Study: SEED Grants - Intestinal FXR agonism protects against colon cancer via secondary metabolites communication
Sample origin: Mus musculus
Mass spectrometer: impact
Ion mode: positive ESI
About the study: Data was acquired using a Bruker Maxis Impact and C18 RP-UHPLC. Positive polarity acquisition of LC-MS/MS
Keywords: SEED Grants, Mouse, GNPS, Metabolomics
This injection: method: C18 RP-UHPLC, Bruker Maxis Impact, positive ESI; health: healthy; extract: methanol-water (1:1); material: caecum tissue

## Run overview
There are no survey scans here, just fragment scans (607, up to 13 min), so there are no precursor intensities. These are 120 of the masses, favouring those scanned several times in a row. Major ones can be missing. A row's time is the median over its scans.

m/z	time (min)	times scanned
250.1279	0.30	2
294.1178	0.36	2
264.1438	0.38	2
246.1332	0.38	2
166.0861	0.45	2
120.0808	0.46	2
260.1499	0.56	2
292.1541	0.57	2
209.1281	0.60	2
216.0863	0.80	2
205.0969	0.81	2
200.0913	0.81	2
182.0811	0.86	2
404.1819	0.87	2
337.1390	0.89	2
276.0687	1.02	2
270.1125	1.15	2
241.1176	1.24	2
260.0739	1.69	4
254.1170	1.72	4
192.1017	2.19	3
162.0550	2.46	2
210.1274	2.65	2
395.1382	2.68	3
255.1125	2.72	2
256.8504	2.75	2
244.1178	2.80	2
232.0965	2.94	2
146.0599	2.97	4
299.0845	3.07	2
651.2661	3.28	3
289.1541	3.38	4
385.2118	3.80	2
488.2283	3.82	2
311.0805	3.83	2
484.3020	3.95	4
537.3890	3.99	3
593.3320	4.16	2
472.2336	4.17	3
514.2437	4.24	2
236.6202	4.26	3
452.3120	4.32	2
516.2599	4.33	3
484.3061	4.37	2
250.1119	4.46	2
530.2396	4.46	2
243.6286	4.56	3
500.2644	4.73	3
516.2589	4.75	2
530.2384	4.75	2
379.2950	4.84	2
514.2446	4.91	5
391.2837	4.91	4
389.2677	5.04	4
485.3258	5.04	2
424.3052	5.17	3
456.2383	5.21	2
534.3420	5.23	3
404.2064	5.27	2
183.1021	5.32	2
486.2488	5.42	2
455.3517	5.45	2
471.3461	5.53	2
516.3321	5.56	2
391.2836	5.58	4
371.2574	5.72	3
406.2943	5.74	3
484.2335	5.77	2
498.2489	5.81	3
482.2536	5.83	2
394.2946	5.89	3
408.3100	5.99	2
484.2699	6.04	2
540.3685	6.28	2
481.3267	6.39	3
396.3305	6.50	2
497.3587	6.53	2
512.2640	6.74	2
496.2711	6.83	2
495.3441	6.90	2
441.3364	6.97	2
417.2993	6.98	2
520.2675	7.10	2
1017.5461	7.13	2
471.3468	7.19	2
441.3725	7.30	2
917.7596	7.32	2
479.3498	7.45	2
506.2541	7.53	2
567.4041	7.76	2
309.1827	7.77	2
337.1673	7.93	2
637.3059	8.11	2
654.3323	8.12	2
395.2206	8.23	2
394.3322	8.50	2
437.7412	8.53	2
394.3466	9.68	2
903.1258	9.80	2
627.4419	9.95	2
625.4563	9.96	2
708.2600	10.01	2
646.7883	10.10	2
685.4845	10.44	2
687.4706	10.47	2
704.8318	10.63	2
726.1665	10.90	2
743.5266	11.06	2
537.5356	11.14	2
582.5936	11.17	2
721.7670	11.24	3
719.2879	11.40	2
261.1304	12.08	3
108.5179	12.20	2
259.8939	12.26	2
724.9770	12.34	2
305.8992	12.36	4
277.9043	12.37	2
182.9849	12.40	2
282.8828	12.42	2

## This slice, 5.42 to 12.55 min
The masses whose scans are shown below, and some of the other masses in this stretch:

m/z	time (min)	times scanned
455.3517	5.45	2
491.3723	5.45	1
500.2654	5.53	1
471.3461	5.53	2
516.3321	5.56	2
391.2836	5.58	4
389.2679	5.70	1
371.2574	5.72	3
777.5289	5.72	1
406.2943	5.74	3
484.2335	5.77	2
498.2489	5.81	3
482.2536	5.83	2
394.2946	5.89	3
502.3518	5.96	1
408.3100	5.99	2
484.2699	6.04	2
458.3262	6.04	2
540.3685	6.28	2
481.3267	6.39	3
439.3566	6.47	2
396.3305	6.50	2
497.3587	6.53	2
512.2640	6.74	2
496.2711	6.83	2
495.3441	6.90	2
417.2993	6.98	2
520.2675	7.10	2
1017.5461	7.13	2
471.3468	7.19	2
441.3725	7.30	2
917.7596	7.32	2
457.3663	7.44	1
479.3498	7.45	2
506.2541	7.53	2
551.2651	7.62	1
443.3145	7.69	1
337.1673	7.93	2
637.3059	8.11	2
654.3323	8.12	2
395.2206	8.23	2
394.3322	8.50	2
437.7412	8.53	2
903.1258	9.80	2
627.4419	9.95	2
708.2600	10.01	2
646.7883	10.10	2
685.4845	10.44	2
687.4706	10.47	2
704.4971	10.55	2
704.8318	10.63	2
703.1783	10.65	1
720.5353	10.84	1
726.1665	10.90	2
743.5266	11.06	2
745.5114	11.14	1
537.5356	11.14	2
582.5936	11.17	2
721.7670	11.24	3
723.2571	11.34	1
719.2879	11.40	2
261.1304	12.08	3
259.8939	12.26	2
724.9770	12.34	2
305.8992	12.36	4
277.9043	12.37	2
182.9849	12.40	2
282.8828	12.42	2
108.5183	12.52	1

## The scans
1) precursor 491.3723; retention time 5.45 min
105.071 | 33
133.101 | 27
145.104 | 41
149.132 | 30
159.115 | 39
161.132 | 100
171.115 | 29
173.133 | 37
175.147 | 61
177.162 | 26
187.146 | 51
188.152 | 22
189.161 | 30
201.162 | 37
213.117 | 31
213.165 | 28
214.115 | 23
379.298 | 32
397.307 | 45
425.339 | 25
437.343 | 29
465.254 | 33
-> Composition C30H51O5+; not identified further.

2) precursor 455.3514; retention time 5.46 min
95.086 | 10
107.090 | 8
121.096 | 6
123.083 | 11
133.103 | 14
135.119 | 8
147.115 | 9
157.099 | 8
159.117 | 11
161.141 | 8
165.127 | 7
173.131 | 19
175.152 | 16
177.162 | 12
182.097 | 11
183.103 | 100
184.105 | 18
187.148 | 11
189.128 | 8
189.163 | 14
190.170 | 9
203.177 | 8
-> Composition C30H47O3+; not identified further.

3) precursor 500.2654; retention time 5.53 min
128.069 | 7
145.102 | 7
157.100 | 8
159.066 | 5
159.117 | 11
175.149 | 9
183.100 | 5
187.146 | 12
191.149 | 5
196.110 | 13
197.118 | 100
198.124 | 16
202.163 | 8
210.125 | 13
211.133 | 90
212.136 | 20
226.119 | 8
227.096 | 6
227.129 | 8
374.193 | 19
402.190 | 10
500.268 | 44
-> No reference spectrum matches. Formula: undetermined. Low-mass fragments fit 159.117 C12H15+, 159.066 C8H7N4+, 157.100 C12H13+.

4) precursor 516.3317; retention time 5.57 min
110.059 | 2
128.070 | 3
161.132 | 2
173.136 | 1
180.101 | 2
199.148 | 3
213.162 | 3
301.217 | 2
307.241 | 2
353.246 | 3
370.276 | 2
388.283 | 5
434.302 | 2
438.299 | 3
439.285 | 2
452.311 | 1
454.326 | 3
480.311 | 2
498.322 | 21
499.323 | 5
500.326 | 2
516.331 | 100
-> Ion formula probably C30H46NO6+.
Peak formulas, by exact mass: 110.059 = C6H8NO+ | 128.070 = C6H10NO2+ | 161.132 = C12H17+ | 180.101 = C10H14NO2+ | 199.148 = C15H19+ | 307.241 = C23H31+ | 353.246 = C24H33O2+ loss of C6H13NO4 | 388.283 = C24H38NO3+ loss of C6H8O3 | 438.299 = C28H40NO3+ loss of C2H6O3 | 439.285 = C28H39O4+ loss of C2H7NO2 | 480.311 = C30H42NO4+ loss of 2 H2O | 498.322 = C30H44NO5+ loss of H2O | 516.331 = C30H46NO6+ (precursor)

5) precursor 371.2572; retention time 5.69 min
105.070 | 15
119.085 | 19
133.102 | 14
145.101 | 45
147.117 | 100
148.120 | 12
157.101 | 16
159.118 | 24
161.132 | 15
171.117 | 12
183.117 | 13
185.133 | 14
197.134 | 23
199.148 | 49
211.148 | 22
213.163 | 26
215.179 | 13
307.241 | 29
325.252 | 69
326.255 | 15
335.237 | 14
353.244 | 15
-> Composition C24H35O3+; not identified further.
Peak formulas, by exact mass: 105.070 = C8H9+ | 119.085 = C9H11+ | 133.102 = C10H13+ | 145.101 = C11H13+ | 147.117 = C11H15+ | 157.101 = C12H13+ | 161.132 = C12H17+ | 171.117 = C13H15+ | 183.117 = C14H15+ loss of C10H20O3 | 185.133 = C14H17+ loss of C10H18O3 | 199.148 = C15H19+ loss of C9H16O3 | 211.148 = C16H19+ loss of C8H16O3 | 213.163 = C16H21+ loss of C8H14O3 | 215.179 = C16H23+ loss of C8H12O3 | 307.241 = C23H31+ loss of CH2O2 + H2O | 325.252 = C23H33O+ loss of CH2O2 | 335.237 = C24H31O+ loss of 2 H2O

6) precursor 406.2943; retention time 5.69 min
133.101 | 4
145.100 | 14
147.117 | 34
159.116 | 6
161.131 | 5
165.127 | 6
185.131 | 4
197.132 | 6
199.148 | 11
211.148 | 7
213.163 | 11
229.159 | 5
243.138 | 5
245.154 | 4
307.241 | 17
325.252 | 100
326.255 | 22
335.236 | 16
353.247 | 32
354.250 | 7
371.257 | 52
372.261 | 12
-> Likely formula C24H36O4 ([M+NH4]+, ion C24H40NO4+). Likely class: Steroids and steroid derivatives.
Ranked candidates for C24H36O4 [M+NH4]+: 3,12-Diketocholanic acid, CC(CCC(=O)O)C1CCC2C3CCC4CC(=O)CCC4(C)C3CC(=O)C12C (0.45) | 3,7-Diketocholanic acid, CC(CCC(=O)O)C1CCC2C3C(=O)CC4CC(=O)CCC4(C)C3CCC12C (0.07) | none of these (0.48)
Peak formulas, by exact mass: 145.100 = C11H13+ | 147.117 = C11H15+ | 159.116 = C12H15+ | 165.127 = C11H17O+ | 197.132 = C15H17+ | 199.148 = C15H19+ | 211.148 = C16H19+ | 213.163 = C16H21+ loss of C8H19NO4 | 229.159 = C16H21O+ loss of C8H19NO3 | 307.241 = C23H31+ | 325.252 = C23H33O+ | 335.236 = C24H31O+ | 353.247 = C24H33O2+ loss of 2 H2O + NH3 | 371.257 = C24H35O3+ loss of H2O + NH3

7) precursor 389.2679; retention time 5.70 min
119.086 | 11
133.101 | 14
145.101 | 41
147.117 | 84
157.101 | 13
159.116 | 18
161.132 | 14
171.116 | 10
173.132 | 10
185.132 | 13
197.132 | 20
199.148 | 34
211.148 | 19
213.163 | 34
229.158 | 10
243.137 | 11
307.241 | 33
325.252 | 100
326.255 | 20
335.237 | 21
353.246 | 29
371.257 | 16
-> Comes out with scan 6, and together they fit one molecule, C24H36O4, as [M+NH4]+ there and [M+H]+ here. Tentatively 3,12-Diketocholanic acid, CC(CCC(=O)O)C1CCC2C3CCC4CC(=O)CCC4(C)C3CC(=O)C12C (C24H36O4, [M+H]+).
Ranked candidates for C24H36O4 [M+H]+: 3,12-Diketocholanic acid, CC(CCC(=O)O)C1CCC2C3CCC4CC(=O)CCC4(C)C3CC(=O)C12C (0.69) | 7,12-Dioxo-5beta-cholan-24-oic acid, CC(CCC(=O)O)C1CCC2C3C(=O)CC4CCCCC4(C)C3CC(=O)C12C (0.03) | none of these (0.28)
Peak formulas, by exact mass: 119.086 = C9H11+ | 133.101 = C10H13+ | 145.101 = C11H13+ | 147.117 = C11H15+ | 157.101 = C12H13+ | 159.116 = C12H15+ | 161.132 = C12H17+ | 171.116 = C13H15+ | 173.132 = C13H17+ | 185.132 = C14H17+ | 197.132 = C15H17+ loss of C9H20O4 | 199.148 = C15H19+ loss of C9H18O4 | 211.148 = C16H19+ loss of C8H18O4 | 213.163 = C16H21+ loss of C8H16O4 | 229.158 = C16H21O+ loss of C8H16O3 | 243.137 = C16H19O2+ loss of C8H18O2 | 307.241 = C23H31+ | 325.252 = C23H33O+ loss of CH2O2 + H2O | 335.237 = C24H31O+ loss of 3 H2O | 353.246 = C24H33O2+ loss of 2 H2O | 371.257 = C24H35O3+ loss of H2O

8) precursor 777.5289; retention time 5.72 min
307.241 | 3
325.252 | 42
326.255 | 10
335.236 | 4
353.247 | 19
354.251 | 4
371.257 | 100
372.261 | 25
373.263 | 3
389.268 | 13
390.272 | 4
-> Comes out with scan 7, and the two masses fit one molecule, C24H36O4, as [M+H]+ there and [2M+H]+ here. So this ion is probably C48H73O8+.
Peak formulas, by exact mass: 325.252 = C23H33O+ | 335.236 = C24H31O+ | 353.247 = C24H33O2+ | 371.257 = C24H35O3+ | 389.268 = C24H37O4+

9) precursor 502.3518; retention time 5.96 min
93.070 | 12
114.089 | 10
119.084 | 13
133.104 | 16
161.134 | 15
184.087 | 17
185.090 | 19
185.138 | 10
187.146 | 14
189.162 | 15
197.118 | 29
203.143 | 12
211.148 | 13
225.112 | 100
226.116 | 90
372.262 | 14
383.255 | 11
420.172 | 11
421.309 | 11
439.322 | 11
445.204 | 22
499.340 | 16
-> Ion formula probably C30H48NO5+.

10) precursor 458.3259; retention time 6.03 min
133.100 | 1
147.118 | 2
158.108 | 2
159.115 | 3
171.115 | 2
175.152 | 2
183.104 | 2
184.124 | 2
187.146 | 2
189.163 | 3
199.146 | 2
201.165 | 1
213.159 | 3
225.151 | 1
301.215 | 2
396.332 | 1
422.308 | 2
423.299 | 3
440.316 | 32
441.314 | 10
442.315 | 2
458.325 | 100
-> Composition C28H44NO4+; not identified further. This scan alone may not settle the call.
Peak formulas, by exact mass: 189.163 = C14H21+ | 301.215 = C20H29O2+ loss of C8H15NO2 | 440.316 = C28H42NO3+ loss of H2O | 458.325 = C28H44NO4+ (precursor)

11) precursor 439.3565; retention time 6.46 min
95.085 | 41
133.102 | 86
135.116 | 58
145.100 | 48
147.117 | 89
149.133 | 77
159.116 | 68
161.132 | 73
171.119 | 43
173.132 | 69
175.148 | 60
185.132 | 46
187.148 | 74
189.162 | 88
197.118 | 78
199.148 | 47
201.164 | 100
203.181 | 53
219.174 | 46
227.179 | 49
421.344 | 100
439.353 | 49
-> Composition C30H47O2+; not identified further.
Peak formulas, by exact mass: 95.085 = C7H11+ | 145.100 = C11H13+ | 147.117 = C11H15+ | 149.133 = C11H17+ | 159.116 = C12H15+ | 161.132 = C12H17+ | 173.132 = C13H17+ | 175.148 = C13H19+ | 185.132 = C14H17+ | 187.148 = C14H19+ | 199.148 = C15H19+ | 201.164 = C15H21+ | 219.174 = C15H23O+ | 227.179 = C17H23+ | 439.353 = C30H47O2+ (precursor)

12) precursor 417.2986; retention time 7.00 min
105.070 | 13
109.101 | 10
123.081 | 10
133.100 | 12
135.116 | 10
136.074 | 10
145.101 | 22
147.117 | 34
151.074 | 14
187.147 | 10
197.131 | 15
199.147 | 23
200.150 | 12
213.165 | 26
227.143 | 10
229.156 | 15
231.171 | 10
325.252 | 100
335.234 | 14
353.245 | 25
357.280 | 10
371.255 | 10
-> Composition C26H41O4+; not identified further.
Peak formulas, by exact mass: 105.070 = C8H9+ | 109.101 = C8H13+ | 123.081 = C8H11O+ | 145.101 = C11H13+ | 147.117 = C11H15+ | 151.074 = C9H11O2+ | 187.147 = C14H19+ | 199.147 = C15H19+ | 227.143 = C16H19O+ loss of C10H22O3 | 325.252 = C23H33O+ loss of C3H8O3 | 357.280 = C24H37O2+ loss of C2H4O2

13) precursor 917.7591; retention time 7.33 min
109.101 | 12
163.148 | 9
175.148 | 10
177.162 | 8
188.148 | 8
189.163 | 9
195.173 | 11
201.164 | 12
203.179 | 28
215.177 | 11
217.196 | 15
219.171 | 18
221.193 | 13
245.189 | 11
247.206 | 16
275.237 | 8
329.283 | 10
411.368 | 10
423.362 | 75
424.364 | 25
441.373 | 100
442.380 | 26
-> Composition C60H101O6+; not identified further.
Peak formulas, by exact mass: 109.101 = C8H13+ | 163.148 = C12H19+ | 175.148 = C13H19+ | 189.163 = C14H21+ | 201.164 = C15H21+ | 203.179 = C15H23+ | 245.189 = C17H25O+ | 247.206 = C17H27O+ | 275.237 = C19H31O+ | 329.283 = C23H37O+ | 423.362 = C30H47O+ | 441.373 = C30H49O2+ | 442.380 = C30H50O2+•

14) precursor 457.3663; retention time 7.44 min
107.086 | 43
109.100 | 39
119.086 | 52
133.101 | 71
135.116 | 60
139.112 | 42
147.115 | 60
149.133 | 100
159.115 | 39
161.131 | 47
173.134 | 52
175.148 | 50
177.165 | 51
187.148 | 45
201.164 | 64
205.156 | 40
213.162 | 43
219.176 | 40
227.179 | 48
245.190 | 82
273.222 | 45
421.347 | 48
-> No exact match. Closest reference: Soyaspongenol C, CC1(C)C=CC2(C)CCC3(C)C(=CCC4C5(C)CCC(O)C(C)(CO)C5CCC43C)C2C1 ([M+H]+ 441.3727), shifted by +15.9949 (+O). 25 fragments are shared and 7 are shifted. So [M+H]+ of C30H48O3. The link is tentative.
Peak formulas, by exact mass: 107.086 = C8H11+ | 109.100 = C8H13+ | 119.086 = C9H11+ | 133.101 = C10H13+ | 139.112 = C9H15O+ | 149.133 = C11H17+ | 175.148 = C13H19+ | 187.148 = C14H19+ | 201.164 = C15H21+ | 227.179 = C17H23+ | 245.190 = C17H25O+ | 273.222 = C19H29O+ loss of C11H20O2

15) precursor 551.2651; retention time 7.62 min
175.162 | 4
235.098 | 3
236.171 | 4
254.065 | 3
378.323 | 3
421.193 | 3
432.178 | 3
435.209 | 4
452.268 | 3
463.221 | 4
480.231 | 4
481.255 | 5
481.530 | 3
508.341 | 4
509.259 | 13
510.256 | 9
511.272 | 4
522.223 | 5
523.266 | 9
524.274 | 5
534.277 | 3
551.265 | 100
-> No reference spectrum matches. Formula: undetermined.

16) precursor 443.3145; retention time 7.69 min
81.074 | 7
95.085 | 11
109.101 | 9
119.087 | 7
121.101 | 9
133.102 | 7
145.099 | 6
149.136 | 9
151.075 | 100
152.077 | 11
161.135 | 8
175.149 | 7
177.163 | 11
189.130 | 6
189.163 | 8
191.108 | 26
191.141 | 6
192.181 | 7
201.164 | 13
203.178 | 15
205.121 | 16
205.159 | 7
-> Composition C28H43O4+; not identified further.
Ranked candidates for C28H42O4 [M+H]+: atomaric acid, COc1cc(C)c(O)c(CC2(C)C(C)CCC3(C)C(CCC(=O)O)C(=C(C)C)CCC23)c1 (0.34) | CC(=CCCC(C)=CCCC1(C)CCc2cc(O)c(C)c(C)c2O1)CCC=C(CO)CO (0.08) | COc1cc(C)c(O)c(CC=C(C)CC(=O)C=C(C)CCCC(C)C(O)CC=C(C)C)c1 (0.04) | none of these (0.54)
Peak formulas, by exact mass: 95.085 = C7H11+ | 109.101 = C8H13+ | 121.101 = C9H13+ | 133.102 = C10H13+ | 151.075 = C9H11O2+ | 177.163 = C13H21+ | 189.163 = C14H21+ | 201.164 = C15H21+ | 205.159 = C14H21O+

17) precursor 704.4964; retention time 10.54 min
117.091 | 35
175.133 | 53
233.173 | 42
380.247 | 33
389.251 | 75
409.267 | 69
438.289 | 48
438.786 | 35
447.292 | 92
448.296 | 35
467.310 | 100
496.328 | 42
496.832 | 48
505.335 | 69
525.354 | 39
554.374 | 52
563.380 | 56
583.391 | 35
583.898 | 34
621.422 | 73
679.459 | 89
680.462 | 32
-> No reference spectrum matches. Formula: undetermined.

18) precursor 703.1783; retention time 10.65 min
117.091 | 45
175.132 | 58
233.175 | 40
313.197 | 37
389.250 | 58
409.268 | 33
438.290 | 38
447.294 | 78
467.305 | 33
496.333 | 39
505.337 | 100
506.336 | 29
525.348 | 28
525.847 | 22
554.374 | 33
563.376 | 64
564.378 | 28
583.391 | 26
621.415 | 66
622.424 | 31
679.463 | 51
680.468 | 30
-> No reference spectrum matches. Formula: undetermined. Low-mass fragments fit 117.091 C6H13O2+.

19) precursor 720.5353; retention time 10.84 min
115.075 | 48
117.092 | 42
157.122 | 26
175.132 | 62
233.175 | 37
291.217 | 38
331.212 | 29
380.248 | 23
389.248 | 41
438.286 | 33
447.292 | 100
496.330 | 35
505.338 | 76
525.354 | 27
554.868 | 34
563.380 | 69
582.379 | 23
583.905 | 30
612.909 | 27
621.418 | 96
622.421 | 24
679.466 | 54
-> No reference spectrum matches. Formula: undetermined. Low-mass fragments fit 157.122 C9H17O2+, 115.075 C6H11O2+.

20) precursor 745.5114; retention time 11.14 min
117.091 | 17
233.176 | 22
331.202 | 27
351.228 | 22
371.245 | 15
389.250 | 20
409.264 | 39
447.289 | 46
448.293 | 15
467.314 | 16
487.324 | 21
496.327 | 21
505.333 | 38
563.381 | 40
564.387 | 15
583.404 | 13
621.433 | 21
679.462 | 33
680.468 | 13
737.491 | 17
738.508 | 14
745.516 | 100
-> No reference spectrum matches. Formula: undetermined. Low-mass fragments fit 117.091 C6H13O2+.

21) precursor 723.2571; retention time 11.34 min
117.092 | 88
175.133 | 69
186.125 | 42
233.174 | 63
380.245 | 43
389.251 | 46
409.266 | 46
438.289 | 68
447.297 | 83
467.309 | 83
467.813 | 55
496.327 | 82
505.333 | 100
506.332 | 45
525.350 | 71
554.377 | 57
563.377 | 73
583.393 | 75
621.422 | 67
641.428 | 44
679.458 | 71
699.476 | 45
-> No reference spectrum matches. Formula: undetermined. Low-mass fragments fit 117.092 C6H13O2+.

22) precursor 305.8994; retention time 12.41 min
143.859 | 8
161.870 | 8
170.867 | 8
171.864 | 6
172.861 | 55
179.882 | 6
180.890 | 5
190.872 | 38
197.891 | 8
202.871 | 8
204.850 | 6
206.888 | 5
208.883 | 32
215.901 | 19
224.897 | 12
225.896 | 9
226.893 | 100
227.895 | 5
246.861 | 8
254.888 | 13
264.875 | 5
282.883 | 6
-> Reads as inorganic or metal-containing ion.

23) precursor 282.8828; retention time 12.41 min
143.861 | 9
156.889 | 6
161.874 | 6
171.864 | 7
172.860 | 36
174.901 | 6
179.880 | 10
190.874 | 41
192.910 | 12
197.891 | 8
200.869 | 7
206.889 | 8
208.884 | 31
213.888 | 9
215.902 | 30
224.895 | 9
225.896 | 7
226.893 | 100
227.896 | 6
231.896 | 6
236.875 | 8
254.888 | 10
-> Reads as inorganic or metal-containing ion.

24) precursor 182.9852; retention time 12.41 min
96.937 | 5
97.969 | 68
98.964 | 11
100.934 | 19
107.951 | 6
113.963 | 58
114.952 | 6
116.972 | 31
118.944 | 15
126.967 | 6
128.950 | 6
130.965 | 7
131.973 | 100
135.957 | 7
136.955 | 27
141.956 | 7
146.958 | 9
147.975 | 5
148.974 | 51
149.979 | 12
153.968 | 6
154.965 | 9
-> Reads as inorganic or metal-containing ion.

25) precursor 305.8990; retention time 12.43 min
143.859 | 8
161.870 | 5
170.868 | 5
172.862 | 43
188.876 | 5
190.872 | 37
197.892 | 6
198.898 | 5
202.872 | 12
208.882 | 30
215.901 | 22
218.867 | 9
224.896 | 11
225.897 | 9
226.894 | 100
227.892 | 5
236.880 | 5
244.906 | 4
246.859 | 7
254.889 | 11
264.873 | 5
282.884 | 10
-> Reads as inorganic or metal-containing ion.

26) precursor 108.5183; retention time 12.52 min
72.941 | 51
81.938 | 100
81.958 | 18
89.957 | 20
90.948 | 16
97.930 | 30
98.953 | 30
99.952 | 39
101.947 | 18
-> Reads as inorganic or metal-containing ion.

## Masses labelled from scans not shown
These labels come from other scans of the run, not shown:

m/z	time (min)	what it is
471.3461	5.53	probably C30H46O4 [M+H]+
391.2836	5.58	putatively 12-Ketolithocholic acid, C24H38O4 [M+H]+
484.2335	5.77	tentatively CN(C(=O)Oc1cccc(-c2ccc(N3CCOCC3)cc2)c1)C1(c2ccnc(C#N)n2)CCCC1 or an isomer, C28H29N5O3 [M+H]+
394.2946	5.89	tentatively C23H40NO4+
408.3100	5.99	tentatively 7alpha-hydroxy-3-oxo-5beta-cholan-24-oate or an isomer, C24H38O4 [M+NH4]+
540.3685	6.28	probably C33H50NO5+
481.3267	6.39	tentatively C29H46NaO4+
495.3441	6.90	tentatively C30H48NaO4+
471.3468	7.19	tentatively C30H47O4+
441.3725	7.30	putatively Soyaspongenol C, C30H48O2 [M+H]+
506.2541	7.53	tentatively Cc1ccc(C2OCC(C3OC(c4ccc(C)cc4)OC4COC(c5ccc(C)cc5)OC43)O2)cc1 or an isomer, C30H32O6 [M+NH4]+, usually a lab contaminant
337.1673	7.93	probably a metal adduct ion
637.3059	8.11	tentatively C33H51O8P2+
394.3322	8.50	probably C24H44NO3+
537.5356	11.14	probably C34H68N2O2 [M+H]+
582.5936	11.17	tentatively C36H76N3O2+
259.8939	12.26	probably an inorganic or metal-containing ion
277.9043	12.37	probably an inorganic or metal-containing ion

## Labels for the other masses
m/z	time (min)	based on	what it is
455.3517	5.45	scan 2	probably C30H47O3+
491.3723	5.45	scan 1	probably C30H51O5+
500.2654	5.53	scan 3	unknown
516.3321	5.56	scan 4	tentatively C30H46NO6+
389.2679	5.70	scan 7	tentatively 3,12-Diketocholanic acid, C24H36O4 [M+H]+
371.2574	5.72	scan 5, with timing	probably [M+H-H2O]+ of the molecule that gives 389.2679 (tentatively 3,12-Diketocholanic acid)
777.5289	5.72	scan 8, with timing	probably [2M+H]+ of the molecule that gives 389.2679 (tentatively 3,12-Diketocholanic acid)
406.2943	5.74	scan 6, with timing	probably [M+NH4]+ of the molecule that gives 389.2679 (tentatively 3,12-Diketocholanic acid)
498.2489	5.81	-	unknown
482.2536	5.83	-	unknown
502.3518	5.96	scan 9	tentatively C30H48NO5+
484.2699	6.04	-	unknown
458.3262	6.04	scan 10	probably C28H44NO4+
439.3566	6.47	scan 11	C30H47O2+
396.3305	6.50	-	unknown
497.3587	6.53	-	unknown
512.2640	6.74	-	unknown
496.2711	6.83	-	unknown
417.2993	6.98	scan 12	C26H41O4+
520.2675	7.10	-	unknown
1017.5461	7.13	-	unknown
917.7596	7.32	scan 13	C60H101O6+
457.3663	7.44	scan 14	probably C30H48O3 [M+H]+
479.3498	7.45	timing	probably [M+Na]+ of the molecule that gives 457.3663 (C30H48O3)
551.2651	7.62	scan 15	unknown
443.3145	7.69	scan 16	C28H43O4+
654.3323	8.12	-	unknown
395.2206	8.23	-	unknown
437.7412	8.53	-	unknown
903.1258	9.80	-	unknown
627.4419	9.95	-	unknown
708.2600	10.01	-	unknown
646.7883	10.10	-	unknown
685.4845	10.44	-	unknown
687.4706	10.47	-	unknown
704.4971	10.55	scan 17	unknown
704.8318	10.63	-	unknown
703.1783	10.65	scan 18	unknown
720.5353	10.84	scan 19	unknown
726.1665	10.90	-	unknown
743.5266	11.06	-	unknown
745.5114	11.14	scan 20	unknown
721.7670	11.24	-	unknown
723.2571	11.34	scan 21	unknown
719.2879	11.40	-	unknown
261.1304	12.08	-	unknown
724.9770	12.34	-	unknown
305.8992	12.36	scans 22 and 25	probably an inorganic or metal-containing ion
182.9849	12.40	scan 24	probably an inorganic or metal-containing ion
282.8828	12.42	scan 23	probably an inorganic or metal-containing ion
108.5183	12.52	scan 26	probably an inorganic or metal-containing ion

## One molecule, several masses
- At 5.70 min, 4 masses probably come from one molecule, tentatively 3,12-Diketocholanic acid (C24H36O4): 389.2679 [M+H]+, 406.2943 [M+NH4]+, 371.2574 [M+H-H2O]+ and 777.5289 [2M+H]+.
- At 7.44 min, 2 masses probably come from one molecule, C30H48O3: 457.3663 [M+H]+ and 479.3498 [M+Na]+.